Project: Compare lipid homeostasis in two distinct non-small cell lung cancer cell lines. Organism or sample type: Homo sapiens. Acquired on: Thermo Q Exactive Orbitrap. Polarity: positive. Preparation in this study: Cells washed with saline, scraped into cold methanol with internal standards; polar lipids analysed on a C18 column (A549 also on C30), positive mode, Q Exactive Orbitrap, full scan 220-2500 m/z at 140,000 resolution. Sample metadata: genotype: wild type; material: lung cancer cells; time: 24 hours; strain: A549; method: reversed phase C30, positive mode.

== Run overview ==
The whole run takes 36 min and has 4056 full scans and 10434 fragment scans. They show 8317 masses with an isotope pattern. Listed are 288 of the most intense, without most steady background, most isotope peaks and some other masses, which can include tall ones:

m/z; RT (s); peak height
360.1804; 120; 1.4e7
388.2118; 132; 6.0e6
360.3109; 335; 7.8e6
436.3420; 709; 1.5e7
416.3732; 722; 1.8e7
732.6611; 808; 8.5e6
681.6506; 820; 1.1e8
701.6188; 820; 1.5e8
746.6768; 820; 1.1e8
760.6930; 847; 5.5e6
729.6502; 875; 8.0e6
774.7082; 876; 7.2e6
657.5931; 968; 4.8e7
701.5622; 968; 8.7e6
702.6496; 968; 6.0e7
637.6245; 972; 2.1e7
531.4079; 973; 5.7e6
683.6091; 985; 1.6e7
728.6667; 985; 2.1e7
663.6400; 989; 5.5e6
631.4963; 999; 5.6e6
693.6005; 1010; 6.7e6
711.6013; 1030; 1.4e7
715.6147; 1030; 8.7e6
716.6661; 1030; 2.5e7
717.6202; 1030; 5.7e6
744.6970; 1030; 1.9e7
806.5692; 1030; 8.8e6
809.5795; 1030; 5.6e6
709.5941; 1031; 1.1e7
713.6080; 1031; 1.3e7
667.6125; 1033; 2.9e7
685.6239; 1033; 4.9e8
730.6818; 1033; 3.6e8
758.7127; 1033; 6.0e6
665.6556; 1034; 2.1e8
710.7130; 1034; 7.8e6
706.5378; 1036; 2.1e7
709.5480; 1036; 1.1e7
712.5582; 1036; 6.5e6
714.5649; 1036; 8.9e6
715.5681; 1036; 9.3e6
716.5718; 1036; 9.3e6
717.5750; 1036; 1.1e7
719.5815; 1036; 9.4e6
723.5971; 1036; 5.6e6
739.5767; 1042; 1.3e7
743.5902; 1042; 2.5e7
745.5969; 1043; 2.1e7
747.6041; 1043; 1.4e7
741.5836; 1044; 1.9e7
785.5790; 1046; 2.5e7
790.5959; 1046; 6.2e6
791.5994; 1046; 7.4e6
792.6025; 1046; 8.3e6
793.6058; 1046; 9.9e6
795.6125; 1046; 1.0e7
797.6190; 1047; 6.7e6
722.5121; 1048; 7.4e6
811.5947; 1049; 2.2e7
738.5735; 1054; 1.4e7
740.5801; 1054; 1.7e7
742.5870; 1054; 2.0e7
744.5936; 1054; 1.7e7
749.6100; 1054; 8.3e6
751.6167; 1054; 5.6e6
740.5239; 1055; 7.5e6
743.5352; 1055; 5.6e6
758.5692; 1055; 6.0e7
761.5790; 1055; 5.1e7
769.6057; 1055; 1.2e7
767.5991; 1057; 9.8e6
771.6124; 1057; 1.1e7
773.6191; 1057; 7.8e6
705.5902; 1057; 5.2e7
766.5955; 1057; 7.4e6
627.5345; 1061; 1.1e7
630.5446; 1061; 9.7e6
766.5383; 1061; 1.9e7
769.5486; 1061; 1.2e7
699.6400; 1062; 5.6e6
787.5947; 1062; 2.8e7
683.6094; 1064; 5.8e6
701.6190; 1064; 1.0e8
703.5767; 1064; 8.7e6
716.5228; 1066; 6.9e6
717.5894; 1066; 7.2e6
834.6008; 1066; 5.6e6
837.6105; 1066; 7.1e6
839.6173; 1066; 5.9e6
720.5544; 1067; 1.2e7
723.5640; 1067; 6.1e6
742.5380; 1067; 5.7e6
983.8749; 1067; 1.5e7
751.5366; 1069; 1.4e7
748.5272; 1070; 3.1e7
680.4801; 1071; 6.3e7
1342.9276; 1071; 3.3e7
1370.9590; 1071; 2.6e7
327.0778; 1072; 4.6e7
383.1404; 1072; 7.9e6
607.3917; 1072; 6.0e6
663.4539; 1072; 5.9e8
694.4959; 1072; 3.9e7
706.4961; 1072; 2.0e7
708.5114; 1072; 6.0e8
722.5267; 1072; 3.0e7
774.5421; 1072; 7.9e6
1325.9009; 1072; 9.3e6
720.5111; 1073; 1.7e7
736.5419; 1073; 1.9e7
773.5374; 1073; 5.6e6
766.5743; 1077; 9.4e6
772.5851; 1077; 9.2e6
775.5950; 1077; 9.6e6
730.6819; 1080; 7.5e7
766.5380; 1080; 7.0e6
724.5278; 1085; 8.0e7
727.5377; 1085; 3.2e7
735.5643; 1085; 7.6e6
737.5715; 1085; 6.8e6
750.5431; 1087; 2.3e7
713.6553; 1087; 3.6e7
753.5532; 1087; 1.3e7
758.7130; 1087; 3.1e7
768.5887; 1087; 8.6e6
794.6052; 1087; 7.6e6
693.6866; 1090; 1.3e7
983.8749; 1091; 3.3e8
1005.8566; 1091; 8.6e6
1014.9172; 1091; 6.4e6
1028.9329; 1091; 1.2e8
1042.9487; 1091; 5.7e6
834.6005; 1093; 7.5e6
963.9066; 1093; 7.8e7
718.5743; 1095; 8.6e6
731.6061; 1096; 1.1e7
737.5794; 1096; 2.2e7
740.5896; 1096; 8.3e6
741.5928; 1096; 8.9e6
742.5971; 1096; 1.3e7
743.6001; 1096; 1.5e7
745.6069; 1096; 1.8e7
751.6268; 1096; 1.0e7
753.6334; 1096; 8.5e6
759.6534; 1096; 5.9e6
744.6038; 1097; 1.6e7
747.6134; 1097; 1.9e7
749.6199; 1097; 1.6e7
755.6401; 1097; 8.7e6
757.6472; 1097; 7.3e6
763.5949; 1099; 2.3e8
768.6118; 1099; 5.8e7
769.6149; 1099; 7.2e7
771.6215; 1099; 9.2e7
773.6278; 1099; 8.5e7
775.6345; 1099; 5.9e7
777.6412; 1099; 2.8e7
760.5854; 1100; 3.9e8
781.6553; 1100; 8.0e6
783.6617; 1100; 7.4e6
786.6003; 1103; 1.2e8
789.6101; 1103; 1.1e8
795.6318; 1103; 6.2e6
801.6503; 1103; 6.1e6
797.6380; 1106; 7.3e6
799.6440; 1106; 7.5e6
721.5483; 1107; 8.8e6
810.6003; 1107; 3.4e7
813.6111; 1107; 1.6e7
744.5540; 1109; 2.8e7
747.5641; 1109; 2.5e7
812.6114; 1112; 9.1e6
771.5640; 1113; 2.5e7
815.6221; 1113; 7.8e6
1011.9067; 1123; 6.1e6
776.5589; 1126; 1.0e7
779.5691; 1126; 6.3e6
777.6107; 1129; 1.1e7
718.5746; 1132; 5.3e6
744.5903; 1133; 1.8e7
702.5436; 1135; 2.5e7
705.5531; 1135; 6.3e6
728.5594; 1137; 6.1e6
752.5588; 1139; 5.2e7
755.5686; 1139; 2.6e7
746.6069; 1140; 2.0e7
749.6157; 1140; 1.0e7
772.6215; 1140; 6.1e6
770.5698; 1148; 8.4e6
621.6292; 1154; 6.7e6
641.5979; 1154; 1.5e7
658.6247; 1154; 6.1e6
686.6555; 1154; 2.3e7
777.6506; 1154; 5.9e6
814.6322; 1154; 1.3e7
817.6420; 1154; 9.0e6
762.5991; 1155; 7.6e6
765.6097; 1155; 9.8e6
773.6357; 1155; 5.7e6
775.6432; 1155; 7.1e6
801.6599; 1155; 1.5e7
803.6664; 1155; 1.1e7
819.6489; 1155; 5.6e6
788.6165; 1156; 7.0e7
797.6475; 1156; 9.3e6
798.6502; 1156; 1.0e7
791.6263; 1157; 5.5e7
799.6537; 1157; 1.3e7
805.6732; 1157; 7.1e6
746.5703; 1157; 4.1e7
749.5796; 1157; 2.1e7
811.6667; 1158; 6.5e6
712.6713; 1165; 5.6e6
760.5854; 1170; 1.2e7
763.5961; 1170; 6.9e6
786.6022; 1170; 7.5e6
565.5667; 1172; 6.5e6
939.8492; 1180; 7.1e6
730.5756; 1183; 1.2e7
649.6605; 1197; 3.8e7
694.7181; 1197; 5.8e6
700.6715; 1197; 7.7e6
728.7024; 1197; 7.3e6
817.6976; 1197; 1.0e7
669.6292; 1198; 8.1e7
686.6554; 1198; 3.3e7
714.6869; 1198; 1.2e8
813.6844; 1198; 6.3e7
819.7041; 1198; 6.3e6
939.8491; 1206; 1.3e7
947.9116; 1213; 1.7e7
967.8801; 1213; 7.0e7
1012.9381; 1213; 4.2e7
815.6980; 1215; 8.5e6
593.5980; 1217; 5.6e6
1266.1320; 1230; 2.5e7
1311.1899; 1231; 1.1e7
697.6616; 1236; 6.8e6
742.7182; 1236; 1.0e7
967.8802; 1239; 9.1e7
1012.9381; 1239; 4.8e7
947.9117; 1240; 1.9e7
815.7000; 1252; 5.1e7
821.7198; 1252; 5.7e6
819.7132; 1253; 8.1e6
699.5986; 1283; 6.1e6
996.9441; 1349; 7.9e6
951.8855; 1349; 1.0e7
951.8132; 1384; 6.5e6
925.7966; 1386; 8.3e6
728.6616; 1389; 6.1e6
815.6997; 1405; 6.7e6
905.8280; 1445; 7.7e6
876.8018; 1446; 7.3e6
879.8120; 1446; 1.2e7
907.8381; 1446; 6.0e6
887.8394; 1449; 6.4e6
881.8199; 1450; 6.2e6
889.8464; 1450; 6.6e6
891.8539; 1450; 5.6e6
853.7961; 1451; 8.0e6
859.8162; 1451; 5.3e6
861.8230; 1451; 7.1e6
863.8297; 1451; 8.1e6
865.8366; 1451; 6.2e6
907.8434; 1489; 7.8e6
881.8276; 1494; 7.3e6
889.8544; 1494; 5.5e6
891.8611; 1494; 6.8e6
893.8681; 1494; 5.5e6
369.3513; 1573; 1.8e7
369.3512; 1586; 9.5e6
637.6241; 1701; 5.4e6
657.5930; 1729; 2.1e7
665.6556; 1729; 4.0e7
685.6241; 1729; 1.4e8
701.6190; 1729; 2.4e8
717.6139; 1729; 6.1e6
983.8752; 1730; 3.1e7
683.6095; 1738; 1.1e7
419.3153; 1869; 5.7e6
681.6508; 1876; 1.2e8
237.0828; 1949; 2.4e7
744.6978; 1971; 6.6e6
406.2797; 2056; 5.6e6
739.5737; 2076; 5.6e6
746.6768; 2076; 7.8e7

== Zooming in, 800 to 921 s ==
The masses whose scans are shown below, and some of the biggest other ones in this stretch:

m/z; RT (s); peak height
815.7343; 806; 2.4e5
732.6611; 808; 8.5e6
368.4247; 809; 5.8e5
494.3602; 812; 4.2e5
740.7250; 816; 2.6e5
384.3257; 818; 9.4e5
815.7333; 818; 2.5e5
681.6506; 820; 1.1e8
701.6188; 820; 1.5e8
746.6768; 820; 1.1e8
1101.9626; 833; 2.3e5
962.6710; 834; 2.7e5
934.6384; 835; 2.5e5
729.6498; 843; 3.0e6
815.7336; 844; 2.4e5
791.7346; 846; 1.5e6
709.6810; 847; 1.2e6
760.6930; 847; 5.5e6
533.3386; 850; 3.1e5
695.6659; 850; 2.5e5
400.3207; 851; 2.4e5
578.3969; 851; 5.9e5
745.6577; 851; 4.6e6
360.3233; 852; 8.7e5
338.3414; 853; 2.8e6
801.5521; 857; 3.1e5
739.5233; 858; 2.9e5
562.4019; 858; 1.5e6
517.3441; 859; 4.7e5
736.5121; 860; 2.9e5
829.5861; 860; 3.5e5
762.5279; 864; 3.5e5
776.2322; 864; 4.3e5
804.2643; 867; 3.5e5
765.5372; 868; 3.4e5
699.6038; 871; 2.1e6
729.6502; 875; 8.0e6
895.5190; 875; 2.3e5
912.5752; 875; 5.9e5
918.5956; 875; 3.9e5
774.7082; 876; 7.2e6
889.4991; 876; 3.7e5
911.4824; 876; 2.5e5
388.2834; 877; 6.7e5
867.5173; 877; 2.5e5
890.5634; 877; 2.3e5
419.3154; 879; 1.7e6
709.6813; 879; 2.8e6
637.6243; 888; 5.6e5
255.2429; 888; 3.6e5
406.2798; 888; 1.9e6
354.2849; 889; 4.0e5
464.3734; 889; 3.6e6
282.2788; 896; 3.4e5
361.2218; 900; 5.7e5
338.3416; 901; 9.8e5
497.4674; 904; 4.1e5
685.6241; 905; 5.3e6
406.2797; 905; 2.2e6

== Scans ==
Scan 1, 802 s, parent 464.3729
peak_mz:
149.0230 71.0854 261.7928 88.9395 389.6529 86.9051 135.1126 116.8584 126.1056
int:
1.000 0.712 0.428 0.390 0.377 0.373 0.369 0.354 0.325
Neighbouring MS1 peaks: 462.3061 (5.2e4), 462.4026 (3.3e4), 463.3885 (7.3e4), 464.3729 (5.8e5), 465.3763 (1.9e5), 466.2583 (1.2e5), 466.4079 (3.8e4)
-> Likely formula C28H46O4 ([M+NH4]+, ion C28H50NO4+). Some main peaks are unassigned, so the spectrum may be mixed.

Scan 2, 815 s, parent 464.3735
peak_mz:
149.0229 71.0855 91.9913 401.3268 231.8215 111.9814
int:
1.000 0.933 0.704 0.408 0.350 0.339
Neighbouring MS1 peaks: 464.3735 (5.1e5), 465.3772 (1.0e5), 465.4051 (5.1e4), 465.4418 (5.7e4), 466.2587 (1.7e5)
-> Best ion formula, uncertain: C28H50NO4+. Estimated probability 0.86. Likely class: Benzene and substituted derivatives.
Annotated peaks: 71.0855 C5H11+; 149.0229 C8H5O3+; 401.3268 C26H43NO2+•

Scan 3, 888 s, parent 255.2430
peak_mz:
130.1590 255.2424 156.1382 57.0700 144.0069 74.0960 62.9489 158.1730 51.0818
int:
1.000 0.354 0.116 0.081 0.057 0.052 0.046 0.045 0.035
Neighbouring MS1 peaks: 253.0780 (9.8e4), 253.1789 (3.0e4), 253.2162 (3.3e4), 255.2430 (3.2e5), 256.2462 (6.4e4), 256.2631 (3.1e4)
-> Likely formula C15H30N2O ([M+H]+, ion C15H31N2O+). Estimated probability 0.97. Likely class: Organic carbonic acids and derivatives.
Annotated peaks: 57.0700 C4H9+; 74.0960 C4H12N+; 130.1590 C8H20N+; 156.1382 C9H18NO+; 255.2424 C15H31N2O+ (precursor)
Chance of each structure for C15H30N2O [M+H]+: 1,1-dibutyl-3-cyclohexylurea, CCCCN(CCCC)C(=O)NC1CCCCC1: 32%; 3-cyclohexyl-1,1-bis(2-methylpropyl)urea, CC(C)CN(CC(C)C)C(=O)NC1CCCCC1: 17%; something else: 51%

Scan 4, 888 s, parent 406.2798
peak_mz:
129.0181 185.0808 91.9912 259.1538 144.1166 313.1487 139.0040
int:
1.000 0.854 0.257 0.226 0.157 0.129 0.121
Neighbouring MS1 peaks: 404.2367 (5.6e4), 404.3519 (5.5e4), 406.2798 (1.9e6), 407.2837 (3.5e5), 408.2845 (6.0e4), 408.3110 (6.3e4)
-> Likely formula C20H36O7 ([M+NH4]+, ion C20H40NO7+). Estimated probability 0.97. Likely class: Carboxylic acids and derivatives.
Annotated peaks: 129.0181 C5H5O4+; 185.0808 C9H13O4+; 259.1538 C13H23O5+
Chance of each structure for C20H36O7 [M+NH4]+: CCCCCCOC(=O)C(O)(CC(=O)OCCCC)CC(=O)OCCCC: 28%; CCCCCCOC(=O)CC(O)(CC(=O)OCCCC)C(=O)OCCCC (in silico): 15%; tributyl 2-ethoxypropane-1,2,3-tricarboxylate, CCCCOC(=O)CC(CC(=O)OCCCC)(OCC)C(=O)OCCCC: 4%; something else: 53%

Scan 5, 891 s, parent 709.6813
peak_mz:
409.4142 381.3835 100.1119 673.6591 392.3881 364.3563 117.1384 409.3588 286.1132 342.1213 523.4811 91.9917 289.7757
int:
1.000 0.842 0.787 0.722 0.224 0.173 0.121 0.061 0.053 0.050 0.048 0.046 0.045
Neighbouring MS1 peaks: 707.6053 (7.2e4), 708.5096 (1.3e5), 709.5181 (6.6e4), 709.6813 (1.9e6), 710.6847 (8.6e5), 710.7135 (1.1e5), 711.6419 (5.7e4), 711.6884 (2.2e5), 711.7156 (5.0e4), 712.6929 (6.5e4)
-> Ion formula C44H89N2O4+; adduct and structure open. Estimated probability 0.97. Likely class: Fatty Acyls.
Annotated peaks: 100.1119 C6H14N+; 117.1384 C6H17N2+; 364.3563 C24H46NO+; 381.3835 C24H49N2O+; 392.3881 C26H50NO+; 409.4142 C26H53N2O+; 523.4811 C32H63N2O3+; 673.6591 C44H85N2O2+

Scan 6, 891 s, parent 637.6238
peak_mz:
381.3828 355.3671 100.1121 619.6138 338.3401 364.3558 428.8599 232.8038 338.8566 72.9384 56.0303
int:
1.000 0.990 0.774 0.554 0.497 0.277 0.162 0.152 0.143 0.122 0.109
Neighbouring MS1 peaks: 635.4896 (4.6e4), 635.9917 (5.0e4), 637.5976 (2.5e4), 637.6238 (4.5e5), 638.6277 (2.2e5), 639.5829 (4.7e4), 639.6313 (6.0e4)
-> Likely formula C40H80N2O3 ([M+H]+, ion C40H81N2O3+). Estimated probability 0.96. Likely class: Fatty Acyls.
Annotated peaks: 100.1121 C6H14N+; 338.3401 C22H44NO+; 355.3671 C22H47N2O+; 364.3558 C24H46NO+; 381.3828 C24H49N2O+; 619.6138 C40H79N2O2+

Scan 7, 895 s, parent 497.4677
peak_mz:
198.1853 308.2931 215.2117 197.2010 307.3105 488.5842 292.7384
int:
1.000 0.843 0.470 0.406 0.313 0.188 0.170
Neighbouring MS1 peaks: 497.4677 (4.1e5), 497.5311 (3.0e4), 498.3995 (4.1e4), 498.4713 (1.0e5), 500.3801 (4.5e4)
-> Likely formula C30H60N2O3 ([M+H]+, ion C30H61N2O3+). Estimated probability 0.96. Likely class: Fatty Acyls.
Annotated peaks: 197.2010 C12H25N2+; 198.1853 C12H24NO+; 215.2117 C12H27N2O+; 307.3105 C20H39N2+; 308.2931 C20H38NO+
Chance of each structure for C30H60N2O3 [M+H]+: N-[2-(decanoylamino)ethyl]-12-hydroxyoctadecanamide, CCCCCCCCCC(=O)NCCNC(=O)CCCCCCCCCCC(O)CCCCCC: 48%; something else: 52%

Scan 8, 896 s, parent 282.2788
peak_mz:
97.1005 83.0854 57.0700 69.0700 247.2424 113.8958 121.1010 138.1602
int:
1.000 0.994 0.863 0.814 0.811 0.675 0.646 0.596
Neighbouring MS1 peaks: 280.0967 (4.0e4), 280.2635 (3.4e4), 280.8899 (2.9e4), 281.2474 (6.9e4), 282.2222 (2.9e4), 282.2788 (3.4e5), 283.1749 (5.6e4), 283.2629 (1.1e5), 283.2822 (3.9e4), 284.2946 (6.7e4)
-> Ion formula C18H36NO+; adduct and structure open. Estimated probability 1.00.
Annotated peaks: 57.0700 C4H9+; 69.0700 C5H9+; 83.0854 C6H11+; 97.1005 C7H13+; 121.1010 C9H13+; 247.2424 C18H31+

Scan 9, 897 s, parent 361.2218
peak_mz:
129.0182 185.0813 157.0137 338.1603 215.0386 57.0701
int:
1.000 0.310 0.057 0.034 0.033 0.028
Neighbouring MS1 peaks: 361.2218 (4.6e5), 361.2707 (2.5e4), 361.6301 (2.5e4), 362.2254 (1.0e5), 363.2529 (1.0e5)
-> Tributyl citrate, CCCCOC(=O)CC(O)(CC(=O)OCCCC)C(=O)OCCCC or a close isomer (C18H32O7, [M+H]+). Estimated probability 0.92. Likely class: Carboxylic acids and derivatives.
Annotated peaks: 129.0182 C5H5O4+; 157.0137 C6H5O5+; 185.0813 C9H13O4+
Chance of each structure for C18H32O7 [M+H]+: Tributyl citrate, CCCCOC(=O)CC(O)(CC(=O)OCCCC)C(=O)OCCCC: 41%; tris(2-methylpropyl) 2-hydroxypropane-1,2,3-tricarboxylate, CC(C)COC(=O)CC(O)(CC(=O)OCC(C)C)C(=O)OCC(C)C: 5%; something else: 54%

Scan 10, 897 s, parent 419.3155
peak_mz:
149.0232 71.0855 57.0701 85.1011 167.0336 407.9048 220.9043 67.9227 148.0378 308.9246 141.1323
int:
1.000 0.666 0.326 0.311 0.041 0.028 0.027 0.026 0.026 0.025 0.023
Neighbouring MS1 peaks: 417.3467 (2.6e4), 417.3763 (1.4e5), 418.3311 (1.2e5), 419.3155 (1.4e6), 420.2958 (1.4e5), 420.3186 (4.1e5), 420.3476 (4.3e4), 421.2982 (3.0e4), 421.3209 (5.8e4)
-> Best formula C26H42O4 as [M+H]+; not identified further.
Annotated peaks: 57.0701 C4H9+; 71.0855 C5H11+; 85.1011 C6H13+; 149.0232 C8H5O3+; 167.0336 C8H7O4+

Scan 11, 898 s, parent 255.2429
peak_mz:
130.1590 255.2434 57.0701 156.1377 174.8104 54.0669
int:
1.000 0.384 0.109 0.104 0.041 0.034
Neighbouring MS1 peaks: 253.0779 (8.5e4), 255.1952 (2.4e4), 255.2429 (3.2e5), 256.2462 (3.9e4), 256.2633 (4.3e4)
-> Likely formula C15H30N2O ([M+H]+, ion C15H31N2O+). Estimated probability 0.98. Likely class: Organic carbonic acids and derivatives.
Annotated peaks: 57.0701 C4H9+; 130.1590 C8H20N+; 156.1377 C9H18NO+; 255.2434 C15H31N2O+ (precursor)
Chance of each structure for C15H30N2O [M+H]+: 1,1-dibutyl-3-cyclohexylurea, CCCCN(CCCC)C(=O)NC1CCCCC1: 32%; 3-cyclohexyl-1,1-bis(2-methylpropyl)urea, CC(C)CN(CC(C)C)C(=O)NC1CCCCC1: 17%; something else: 51%

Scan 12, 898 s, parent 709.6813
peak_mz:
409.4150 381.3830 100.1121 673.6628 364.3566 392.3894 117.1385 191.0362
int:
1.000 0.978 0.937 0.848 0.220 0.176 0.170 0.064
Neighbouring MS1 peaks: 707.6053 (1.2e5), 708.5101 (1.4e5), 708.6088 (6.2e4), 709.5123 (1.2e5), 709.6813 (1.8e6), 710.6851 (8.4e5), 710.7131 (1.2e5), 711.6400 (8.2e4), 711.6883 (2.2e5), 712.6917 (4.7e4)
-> Likely formula C44H88N2O4 ([M+H]+, ion C44H89N2O4+). Estimated probability 0.97. Likely class: Fatty Acyls.
Annotated peaks: 100.1121 C6H14N+; 117.1385 C6H17N2+; 364.3566 C24H46NO+; 381.3830 C24H49N2O+; 392.3894 C26H50NO+; 409.4150 C26H53N2O+; 673.6628 C44H85N2O2+

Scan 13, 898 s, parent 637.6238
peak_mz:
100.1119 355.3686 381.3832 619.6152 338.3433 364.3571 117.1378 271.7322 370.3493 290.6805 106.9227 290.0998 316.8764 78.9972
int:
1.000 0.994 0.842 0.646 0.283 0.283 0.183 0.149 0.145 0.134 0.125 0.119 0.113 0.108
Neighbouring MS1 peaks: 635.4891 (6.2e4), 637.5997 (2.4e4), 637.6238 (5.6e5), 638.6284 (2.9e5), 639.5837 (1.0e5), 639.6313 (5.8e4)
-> Likely formula C40H80N2O3 ([M+H]+, ion C40H81N2O3+). Estimated probability 0.97. Likely class: Fatty Acyls.
Annotated peaks: 100.1119 C6H14N+; 117.1378 C6H17N2+; 338.3433 C22H44NO+; 355.3686 C22H47N2O+; 364.3571 C24H46NO+; 381.3832 C24H49N2O+; 619.6152 C40H79N2O2+

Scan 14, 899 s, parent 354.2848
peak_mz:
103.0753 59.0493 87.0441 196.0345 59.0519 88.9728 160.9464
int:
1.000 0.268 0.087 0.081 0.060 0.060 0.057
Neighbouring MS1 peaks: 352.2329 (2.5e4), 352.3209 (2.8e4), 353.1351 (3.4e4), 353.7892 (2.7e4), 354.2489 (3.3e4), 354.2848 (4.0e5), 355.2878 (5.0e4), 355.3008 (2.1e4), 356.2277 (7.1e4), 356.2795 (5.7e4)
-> Likely formula C17H36O6 ([M+NH4]+, ion C17H40NO6+). Estimated probability 0.92. Likely class: Organooxygen compounds.
Annotated peaks: 59.0493 C3H7O+; 87.0441 C4H7O2+; 103.0753 C5H11O2+
Chance of each structure for C17H36O6 [M+NH4]+: CCCCOCCOCCOCOCCOCCOCCCC: 24%; something else: 76%

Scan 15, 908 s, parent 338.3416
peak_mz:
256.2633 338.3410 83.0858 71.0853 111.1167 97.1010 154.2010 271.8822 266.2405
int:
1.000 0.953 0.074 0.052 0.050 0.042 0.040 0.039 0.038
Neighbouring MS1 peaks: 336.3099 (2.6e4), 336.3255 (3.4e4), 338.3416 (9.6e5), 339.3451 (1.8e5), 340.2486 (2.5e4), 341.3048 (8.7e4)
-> Ion formula C22H44NO+; adduct and structure open. Estimated probability 1.00.
Annotated peaks: 71.0853 C5H11+; 83.0858 C6H11+; 97.1010 C7H13+; 111.1167 C8H15+; 256.2633 C16H34NO+; 338.3410 C22H44NO+ (precursor)

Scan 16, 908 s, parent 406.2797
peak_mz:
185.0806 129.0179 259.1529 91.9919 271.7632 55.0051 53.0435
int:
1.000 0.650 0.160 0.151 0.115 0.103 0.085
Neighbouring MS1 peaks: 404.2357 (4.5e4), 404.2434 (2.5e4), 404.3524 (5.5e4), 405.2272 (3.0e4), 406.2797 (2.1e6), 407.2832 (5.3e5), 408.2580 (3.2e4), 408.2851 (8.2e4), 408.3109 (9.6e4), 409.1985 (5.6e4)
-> Likely formula C20H36O7 ([M+NH4]+, ion C20H40NO7+). Estimated probability 0.96. Likely class: Carboxylic acids and derivatives.
Annotated peaks: 129.0179 C5H5O4+; 185.0806 C9H13O4+; 259.1529 C13H23O5+
Chance of each structure for C20H36O7 [M+NH4]+: CCCCCCOC(=O)C(O)(CC(=O)OCCCC)CC(=O)OCCCC: 28%; CCCCCCOC(=O)CC(O)(CC(=O)OCCCC)C(=O)OCCCC (in silico): 15%; tributyl 2-ethoxypropane-1,2,3-tricarboxylate, CCCCOC(=O)CC(CC(=O)OCCCC)(OCC)C(=O)OCCCC: 4%; something else: 53%

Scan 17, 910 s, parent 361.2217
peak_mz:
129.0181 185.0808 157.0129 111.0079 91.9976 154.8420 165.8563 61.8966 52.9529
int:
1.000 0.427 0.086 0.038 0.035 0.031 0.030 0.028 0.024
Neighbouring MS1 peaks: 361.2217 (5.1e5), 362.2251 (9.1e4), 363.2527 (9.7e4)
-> Tributyl citrate, CCCCOC(=O)CC(O)(CC(=O)OCCCC)C(=O)OCCCC or a close isomer (C18H32O7, [M+H]+). Estimated probability 0.91. Likely class: Carboxylic acids and derivatives.
Annotated peaks: 129.0181 C5H5O4+; 157.0129 C6H5O5+; 185.0808 C9H13O4+
Chance of each structure for C18H32O7 [M+H]+: Tributyl citrate, CCCCOC(=O)CC(O)(CC(=O)OCCCC)C(=O)OCCCC: 41%; tris(2-methylpropyl) 2-hydroxypropane-1,2,3-tricarboxylate, CC(C)COC(=O)CC(O)(CC(=O)OCC(C)C)C(=O)OCC(C)C: 5%; something else: 54%

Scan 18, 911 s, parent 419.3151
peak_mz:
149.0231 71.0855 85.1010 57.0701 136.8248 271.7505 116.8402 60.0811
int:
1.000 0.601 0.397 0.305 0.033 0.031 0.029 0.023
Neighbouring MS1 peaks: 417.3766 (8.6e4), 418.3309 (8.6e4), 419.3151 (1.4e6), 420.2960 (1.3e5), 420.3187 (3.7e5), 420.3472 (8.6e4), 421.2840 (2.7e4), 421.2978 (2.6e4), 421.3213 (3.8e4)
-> Formula only (level 4): C26H42O4, [M+H]+.
Annotated peaks: 57.0701 C4H9+; 71.0855 C5H11+; 85.1010 C6H13+; 149.0231 C8H5O3+

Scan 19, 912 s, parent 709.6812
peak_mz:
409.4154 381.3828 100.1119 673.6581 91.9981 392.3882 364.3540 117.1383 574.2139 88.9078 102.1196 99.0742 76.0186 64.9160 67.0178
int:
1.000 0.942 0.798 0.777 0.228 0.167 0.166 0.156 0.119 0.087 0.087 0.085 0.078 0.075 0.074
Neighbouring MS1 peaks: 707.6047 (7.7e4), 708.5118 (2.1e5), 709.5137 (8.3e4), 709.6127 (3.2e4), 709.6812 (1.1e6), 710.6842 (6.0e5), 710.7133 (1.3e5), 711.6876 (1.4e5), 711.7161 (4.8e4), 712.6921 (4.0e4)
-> Likely formula C44H88N2O4 ([M+H]+, ion C44H89N2O4+). Estimated probability 0.96. Likely class: Fatty Acyls.
Annotated peaks: 67.0178 C4H3O+; 91.9981 CH2NO4+; 100.1119 C6H14N+; 117.1383 C6H17N2+; 381.3828 C24H49N2O+; 392.3882 C26H50NO+; 409.4154 C26H53N2O+; 673.6581 C44H85N2O2+

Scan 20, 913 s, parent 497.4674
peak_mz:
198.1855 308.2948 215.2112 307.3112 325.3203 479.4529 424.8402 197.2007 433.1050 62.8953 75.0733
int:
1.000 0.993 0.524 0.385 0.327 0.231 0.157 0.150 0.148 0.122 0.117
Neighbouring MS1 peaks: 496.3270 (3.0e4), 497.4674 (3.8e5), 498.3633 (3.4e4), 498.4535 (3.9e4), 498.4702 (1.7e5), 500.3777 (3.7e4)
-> Likely formula C30H60N2O3 ([M+H]+, ion C30H61N2O3+). Estimated probability 0.97. Likely class: Fatty Acyls.
Annotated peaks: 197.2007 C12H25N2+; 198.1855 C12H24NO+; 215.2112 C12H27N2O+; 307.3112 C20H39N2+; 308.2948 C20H38NO+; 325.3203 C20H41N2O+
Chance of each structure for C30H60N2O3 [M+H]+: N-[2-(decanoylamino)ethyl]-12-hydroxyoctadecanamide, CCCCCCCCCC(=O)NCCNC(=O)CCCCCCCCCCC(O)CCCCCC: 48%; something else: 52%

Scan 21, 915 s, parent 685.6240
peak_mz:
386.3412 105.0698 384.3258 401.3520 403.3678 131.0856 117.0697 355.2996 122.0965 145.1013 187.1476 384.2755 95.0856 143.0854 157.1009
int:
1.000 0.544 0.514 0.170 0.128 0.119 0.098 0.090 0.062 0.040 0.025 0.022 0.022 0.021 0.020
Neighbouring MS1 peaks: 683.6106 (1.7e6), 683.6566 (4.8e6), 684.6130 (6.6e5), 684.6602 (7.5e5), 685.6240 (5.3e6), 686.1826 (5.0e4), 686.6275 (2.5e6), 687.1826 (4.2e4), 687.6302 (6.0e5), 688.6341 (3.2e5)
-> Best ion formula, uncertain: C44H81N2O3+. Estimated probability 0.67.
Annotated peaks: 105.0698 C8H9+; 117.0697 C9H9+; 122.0965 C8H12N+; 131.0856 C10H11+; 355.2996 C25H39O+; 384.3258 C26H42NO+; 386.3412 C26H44NO+; 401.3520 C26H45N2O+; 403.3678 C26H47N2O+
Chance of each structure for C44H80N2O3 [M+H]+: CCCCCCCCCCCCCCCCCC(=O)NCc1cccc(CNC(=O)CCCCCCCCCCC(O)CCCCCC)c1: 15%; CCCCCCCCCCCCCCCCCC(=O)NCc1ccc(CNC(=O)CCCCCCCCCCC(O)CCCCCC)cc1 (in silico): 4%; something else: 81%

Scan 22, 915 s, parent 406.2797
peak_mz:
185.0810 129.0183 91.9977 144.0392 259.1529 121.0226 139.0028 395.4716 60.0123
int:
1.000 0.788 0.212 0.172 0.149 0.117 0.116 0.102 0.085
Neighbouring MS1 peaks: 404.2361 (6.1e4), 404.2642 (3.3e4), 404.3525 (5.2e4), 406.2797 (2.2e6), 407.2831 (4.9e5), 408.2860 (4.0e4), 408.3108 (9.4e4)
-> Ion formula C20H40NO7+; adduct and structure open. Estimated probability 1.00. Likely class: Carboxylic acids and derivatives.
Annotated peaks: 129.0183 C5H5O4+; 185.0810 C9H13O4+; 259.1529 C13H23O5+

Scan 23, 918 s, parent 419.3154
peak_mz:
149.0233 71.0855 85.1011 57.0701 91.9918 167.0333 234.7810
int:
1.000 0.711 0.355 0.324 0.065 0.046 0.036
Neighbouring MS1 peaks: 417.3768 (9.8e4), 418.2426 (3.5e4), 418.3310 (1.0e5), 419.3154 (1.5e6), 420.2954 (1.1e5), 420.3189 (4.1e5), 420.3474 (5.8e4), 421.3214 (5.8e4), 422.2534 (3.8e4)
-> Formula C26H42O4 ([M+H]+), rings plus double bonds: 6. No structure assigned.
Annotated peaks: 57.0701 C4H9+; 71.0855 C5H11+; 85.1011 C6H13+; 149.0233 C8H5O3+; 167.0333 C8H7O4+

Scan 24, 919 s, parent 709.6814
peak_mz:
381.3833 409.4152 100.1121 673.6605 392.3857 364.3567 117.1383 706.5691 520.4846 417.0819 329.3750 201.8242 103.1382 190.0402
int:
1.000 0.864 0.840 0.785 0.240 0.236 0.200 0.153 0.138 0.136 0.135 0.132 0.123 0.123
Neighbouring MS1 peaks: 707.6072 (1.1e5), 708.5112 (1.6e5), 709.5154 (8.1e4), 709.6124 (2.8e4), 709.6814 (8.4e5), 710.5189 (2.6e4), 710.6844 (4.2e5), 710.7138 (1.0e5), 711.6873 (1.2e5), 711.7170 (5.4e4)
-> Likely formula C44H88N2O4 ([M+H]+, ion C44H89N2O4+). Estimated probability 0.96. Likely class: Fatty Acyls.
Annotated peaks: 100.1121 C6H14N+; 117.1383 C6H17N2+; 364.3567 C24H46NO+; 381.3833 C24H49N2O+; 409.4152 C26H53N2O+; 673.6605 C44H85N2O2+

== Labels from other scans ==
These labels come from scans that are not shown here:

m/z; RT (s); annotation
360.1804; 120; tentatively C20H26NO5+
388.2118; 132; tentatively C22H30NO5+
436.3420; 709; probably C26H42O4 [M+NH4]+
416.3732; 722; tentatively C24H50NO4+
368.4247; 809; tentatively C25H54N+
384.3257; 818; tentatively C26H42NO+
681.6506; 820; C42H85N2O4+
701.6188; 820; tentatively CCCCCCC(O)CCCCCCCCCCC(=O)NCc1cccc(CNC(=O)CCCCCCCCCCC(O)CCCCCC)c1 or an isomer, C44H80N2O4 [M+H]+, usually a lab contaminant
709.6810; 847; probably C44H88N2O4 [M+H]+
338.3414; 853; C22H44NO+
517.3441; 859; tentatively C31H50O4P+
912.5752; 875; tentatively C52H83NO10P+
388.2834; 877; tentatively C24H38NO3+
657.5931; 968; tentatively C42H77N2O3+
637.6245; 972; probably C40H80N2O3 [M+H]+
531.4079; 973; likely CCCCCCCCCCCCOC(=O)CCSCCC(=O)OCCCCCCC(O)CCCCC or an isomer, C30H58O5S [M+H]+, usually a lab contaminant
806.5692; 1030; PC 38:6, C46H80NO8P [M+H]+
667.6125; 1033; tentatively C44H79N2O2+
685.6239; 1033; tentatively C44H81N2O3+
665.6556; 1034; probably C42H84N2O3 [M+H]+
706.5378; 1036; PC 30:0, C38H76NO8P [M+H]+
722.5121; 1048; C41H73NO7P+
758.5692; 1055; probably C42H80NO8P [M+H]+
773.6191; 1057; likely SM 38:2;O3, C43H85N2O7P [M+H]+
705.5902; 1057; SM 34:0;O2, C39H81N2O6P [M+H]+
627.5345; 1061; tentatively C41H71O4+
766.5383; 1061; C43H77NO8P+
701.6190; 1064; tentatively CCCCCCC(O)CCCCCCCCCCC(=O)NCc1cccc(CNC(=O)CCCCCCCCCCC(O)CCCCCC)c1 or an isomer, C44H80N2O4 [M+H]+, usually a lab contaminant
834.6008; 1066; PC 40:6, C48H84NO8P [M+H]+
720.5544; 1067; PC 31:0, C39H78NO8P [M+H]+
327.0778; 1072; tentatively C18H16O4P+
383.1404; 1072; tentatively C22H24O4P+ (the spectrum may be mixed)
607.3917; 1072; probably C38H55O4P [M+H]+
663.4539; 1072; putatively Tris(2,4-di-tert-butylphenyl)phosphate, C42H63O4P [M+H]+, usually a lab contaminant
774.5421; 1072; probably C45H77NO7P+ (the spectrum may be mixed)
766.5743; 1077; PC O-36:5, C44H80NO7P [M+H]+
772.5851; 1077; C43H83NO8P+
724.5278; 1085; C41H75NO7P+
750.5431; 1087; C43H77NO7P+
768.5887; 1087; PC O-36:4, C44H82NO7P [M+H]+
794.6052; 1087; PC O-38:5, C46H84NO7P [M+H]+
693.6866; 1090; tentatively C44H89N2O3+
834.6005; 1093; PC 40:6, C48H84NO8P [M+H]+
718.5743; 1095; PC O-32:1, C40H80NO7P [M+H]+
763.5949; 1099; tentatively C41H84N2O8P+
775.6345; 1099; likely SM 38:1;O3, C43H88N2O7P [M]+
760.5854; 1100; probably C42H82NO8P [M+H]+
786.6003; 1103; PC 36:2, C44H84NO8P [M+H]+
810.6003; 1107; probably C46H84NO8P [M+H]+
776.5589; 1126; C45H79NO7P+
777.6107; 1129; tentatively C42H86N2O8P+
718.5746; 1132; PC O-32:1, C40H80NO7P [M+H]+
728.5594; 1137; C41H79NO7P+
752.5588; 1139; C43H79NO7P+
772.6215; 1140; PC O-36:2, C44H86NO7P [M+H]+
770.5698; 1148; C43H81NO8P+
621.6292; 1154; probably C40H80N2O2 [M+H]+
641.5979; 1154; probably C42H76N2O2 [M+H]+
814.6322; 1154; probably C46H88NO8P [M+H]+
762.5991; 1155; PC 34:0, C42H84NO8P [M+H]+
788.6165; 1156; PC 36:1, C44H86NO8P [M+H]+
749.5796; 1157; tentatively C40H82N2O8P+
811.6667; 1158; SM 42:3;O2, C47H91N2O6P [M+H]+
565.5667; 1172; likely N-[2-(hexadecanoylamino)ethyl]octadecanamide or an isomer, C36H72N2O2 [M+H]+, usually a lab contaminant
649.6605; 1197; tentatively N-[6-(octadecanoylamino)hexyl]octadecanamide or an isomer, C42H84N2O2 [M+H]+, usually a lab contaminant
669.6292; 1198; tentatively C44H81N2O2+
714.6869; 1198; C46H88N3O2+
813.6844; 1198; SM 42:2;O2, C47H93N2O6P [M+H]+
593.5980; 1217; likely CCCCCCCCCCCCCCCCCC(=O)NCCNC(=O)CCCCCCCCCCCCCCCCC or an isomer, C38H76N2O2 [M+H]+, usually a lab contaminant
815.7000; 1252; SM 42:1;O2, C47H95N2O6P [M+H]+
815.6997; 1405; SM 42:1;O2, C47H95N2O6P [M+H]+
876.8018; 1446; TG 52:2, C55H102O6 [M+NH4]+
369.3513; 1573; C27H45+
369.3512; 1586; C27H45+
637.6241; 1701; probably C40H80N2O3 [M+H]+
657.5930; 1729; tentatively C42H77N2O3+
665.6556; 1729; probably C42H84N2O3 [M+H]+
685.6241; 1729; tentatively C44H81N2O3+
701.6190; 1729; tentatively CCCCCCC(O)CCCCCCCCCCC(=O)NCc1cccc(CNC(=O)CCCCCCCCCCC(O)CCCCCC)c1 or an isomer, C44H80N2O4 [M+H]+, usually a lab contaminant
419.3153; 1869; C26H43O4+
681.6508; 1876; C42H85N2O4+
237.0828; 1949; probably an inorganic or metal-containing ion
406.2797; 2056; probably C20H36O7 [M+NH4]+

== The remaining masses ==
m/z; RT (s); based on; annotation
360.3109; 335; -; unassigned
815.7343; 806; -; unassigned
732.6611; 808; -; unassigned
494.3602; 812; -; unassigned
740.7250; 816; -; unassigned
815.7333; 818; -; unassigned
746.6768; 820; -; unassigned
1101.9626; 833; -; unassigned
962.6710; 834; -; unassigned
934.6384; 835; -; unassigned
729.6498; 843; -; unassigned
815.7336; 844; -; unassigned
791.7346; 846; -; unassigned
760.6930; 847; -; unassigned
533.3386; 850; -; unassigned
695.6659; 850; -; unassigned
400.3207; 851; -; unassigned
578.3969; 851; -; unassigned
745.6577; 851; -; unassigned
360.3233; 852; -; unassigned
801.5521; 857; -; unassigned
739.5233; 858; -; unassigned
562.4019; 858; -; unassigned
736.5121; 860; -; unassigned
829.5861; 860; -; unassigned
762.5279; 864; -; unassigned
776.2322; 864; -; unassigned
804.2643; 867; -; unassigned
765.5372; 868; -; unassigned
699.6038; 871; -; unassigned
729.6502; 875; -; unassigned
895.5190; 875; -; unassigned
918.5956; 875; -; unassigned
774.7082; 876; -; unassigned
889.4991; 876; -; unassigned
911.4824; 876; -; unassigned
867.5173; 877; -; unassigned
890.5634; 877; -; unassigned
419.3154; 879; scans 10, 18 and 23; probably C26H42O4 [M+H]+
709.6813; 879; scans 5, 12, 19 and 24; probably C44H88N2O4 [M+H]+
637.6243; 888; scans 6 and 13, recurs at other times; probably C40H80N2O3 [M+H]+ (perhaps background, or a peak's tail)
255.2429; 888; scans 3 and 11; probably C15H30N2O [M+H]+
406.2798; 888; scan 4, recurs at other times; probably C20H36O7 [M+NH4]+ (perhaps background, or a peak's tail)
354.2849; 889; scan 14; probably C17H36O6 [M+NH4]+
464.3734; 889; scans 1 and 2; probably C28H46O4 [M+NH4]+ (the spectrum may be mixed)
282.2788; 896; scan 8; C18H36NO+
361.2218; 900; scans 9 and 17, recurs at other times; Tributyl citrate or an isomer, C18H32O7 [M+H]+, usually a lab contaminant (perhaps background, or a peak's tail)
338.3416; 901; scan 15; C22H44NO+
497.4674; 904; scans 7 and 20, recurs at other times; probably C30H60N2O3 [M+H]+ (perhaps background, or a peak's tail)
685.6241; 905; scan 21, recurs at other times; tentatively C44H81N2O3+ (perhaps background, or a peak's tail)
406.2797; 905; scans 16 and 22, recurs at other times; probably C20H36O7 [M+NH4]+ (perhaps background, or a peak's tail)
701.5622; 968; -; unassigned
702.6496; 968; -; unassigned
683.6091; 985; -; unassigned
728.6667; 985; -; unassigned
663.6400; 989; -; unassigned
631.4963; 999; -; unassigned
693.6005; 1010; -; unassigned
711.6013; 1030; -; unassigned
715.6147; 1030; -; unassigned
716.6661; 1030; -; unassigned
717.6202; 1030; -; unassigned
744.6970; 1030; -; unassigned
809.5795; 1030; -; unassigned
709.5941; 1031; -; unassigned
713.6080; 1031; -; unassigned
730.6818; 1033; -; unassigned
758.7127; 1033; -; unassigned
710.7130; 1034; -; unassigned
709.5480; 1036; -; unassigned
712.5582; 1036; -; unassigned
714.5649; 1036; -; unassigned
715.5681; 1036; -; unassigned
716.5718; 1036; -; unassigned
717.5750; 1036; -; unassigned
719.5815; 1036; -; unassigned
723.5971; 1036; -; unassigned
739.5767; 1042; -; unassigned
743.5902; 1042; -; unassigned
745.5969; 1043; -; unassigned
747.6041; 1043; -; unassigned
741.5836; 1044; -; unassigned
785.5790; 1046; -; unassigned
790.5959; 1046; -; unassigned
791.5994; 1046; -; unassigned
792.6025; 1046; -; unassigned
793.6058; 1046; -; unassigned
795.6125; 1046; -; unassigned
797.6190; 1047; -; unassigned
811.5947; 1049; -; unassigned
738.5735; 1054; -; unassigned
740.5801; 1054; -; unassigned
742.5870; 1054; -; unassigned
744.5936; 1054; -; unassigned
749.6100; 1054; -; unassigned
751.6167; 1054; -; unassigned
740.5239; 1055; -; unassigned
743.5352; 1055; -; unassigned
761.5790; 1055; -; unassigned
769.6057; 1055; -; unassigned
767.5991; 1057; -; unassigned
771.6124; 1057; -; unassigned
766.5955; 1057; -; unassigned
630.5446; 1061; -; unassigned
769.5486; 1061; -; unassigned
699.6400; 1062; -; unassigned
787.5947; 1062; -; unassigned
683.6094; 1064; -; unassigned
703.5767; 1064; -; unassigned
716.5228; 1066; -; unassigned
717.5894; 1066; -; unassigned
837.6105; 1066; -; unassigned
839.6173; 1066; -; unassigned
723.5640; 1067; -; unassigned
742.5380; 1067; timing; probably [M+Na]+ of the molecule that gives 720.5544 (PC 31:0)
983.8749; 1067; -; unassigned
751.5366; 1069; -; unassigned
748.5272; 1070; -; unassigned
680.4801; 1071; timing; probably [M+NH4]+ of the molecule that gives 663.4539 (putatively Tris(2,4-di-tert-butylphenyl)phosphate), usually a lab contaminant
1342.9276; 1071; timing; probably [2M+NH4]+ of the molecule that gives 663.4539 (putatively Tris(2,4-di-tert-butylphenyl)phosphate), usually a lab contaminant
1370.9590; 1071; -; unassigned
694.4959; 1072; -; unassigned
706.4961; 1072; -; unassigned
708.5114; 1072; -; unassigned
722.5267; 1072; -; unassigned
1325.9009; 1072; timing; probably [2M+H]+ of the molecule that gives 663.4539 (putatively Tris(2,4-di-tert-butylphenyl)phosphate), usually a lab contaminant
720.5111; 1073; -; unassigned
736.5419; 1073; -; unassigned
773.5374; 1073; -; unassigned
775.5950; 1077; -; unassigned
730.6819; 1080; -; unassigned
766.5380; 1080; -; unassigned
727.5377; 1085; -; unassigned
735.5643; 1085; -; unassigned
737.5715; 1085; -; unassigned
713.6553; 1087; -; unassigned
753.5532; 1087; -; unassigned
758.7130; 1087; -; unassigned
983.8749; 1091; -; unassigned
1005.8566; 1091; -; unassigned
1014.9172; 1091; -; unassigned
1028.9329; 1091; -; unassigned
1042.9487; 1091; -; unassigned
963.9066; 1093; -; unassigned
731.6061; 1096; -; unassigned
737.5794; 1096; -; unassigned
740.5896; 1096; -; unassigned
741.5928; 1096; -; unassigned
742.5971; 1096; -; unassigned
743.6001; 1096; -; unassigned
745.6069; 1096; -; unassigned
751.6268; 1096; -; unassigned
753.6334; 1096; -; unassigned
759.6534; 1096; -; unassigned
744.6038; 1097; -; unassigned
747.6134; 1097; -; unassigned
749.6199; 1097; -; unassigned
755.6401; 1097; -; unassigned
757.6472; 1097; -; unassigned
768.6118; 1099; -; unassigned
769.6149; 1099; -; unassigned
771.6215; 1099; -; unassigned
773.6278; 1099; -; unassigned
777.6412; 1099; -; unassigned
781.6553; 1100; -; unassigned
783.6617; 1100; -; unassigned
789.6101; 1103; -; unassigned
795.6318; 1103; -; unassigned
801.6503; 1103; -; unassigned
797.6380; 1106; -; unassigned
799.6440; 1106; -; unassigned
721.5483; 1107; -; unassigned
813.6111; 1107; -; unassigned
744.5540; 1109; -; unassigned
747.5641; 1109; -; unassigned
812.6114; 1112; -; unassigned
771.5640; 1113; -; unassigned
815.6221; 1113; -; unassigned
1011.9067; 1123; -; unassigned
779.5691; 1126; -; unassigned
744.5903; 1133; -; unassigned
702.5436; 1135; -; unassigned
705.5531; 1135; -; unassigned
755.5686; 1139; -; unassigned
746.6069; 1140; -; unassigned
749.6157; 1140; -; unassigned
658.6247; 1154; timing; probably [M+NH4]+ of the molecule that gives 641.5979 (C42H76N2O2)
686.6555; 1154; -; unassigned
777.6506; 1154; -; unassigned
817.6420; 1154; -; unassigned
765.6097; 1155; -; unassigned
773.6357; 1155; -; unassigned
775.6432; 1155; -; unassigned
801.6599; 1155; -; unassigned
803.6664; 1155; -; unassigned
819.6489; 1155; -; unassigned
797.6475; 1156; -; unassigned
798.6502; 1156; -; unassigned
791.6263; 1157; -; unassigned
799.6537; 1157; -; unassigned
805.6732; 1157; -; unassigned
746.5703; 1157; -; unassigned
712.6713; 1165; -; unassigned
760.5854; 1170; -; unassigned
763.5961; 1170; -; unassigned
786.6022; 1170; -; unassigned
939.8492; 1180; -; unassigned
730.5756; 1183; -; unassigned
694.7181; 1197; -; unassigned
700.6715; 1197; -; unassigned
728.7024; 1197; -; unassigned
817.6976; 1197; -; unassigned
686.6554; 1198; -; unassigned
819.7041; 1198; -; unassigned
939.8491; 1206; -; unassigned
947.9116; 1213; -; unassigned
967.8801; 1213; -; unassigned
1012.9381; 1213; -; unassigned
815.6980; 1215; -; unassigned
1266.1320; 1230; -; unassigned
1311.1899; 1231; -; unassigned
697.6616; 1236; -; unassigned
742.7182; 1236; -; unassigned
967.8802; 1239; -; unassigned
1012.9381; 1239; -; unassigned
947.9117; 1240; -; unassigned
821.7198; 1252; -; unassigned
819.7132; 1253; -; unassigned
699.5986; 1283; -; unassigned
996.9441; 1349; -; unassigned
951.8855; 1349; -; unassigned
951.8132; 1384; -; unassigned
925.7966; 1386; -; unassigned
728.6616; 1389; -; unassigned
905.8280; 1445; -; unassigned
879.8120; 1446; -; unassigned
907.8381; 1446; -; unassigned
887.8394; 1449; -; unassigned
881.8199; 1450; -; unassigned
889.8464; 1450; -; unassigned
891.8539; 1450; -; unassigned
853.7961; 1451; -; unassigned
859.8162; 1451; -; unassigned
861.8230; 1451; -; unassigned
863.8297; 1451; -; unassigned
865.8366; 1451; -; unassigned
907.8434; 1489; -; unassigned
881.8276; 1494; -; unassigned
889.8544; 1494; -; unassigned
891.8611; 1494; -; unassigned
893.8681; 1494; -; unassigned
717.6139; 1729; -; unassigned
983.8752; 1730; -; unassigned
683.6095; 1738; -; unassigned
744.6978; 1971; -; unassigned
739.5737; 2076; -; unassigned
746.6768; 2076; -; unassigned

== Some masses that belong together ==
- At 1067 s, 2 masses probably come from one molecule, PC 31:0 (C39H78NO8P): 720.5544 [M+H]+ and 742.5380 [M+Na]+.
- At 1072 s, 4 masses probably come from one molecule, putatively Tris(2,4-di-tert-butylphenyl)phosphate (C42H63O4P), usually a lab contaminant: 663.4539 [M+H]+, 680.4801 [M+NH4]+, 1325.9009 [2M+H]+ and 1342.9276 [2M+NH4]+.
- At 1154 s, 2 masses probably come from one molecule, C42H76N2O2: 641.5979 [M+H]+ and 658.6247 [M+NH4]+.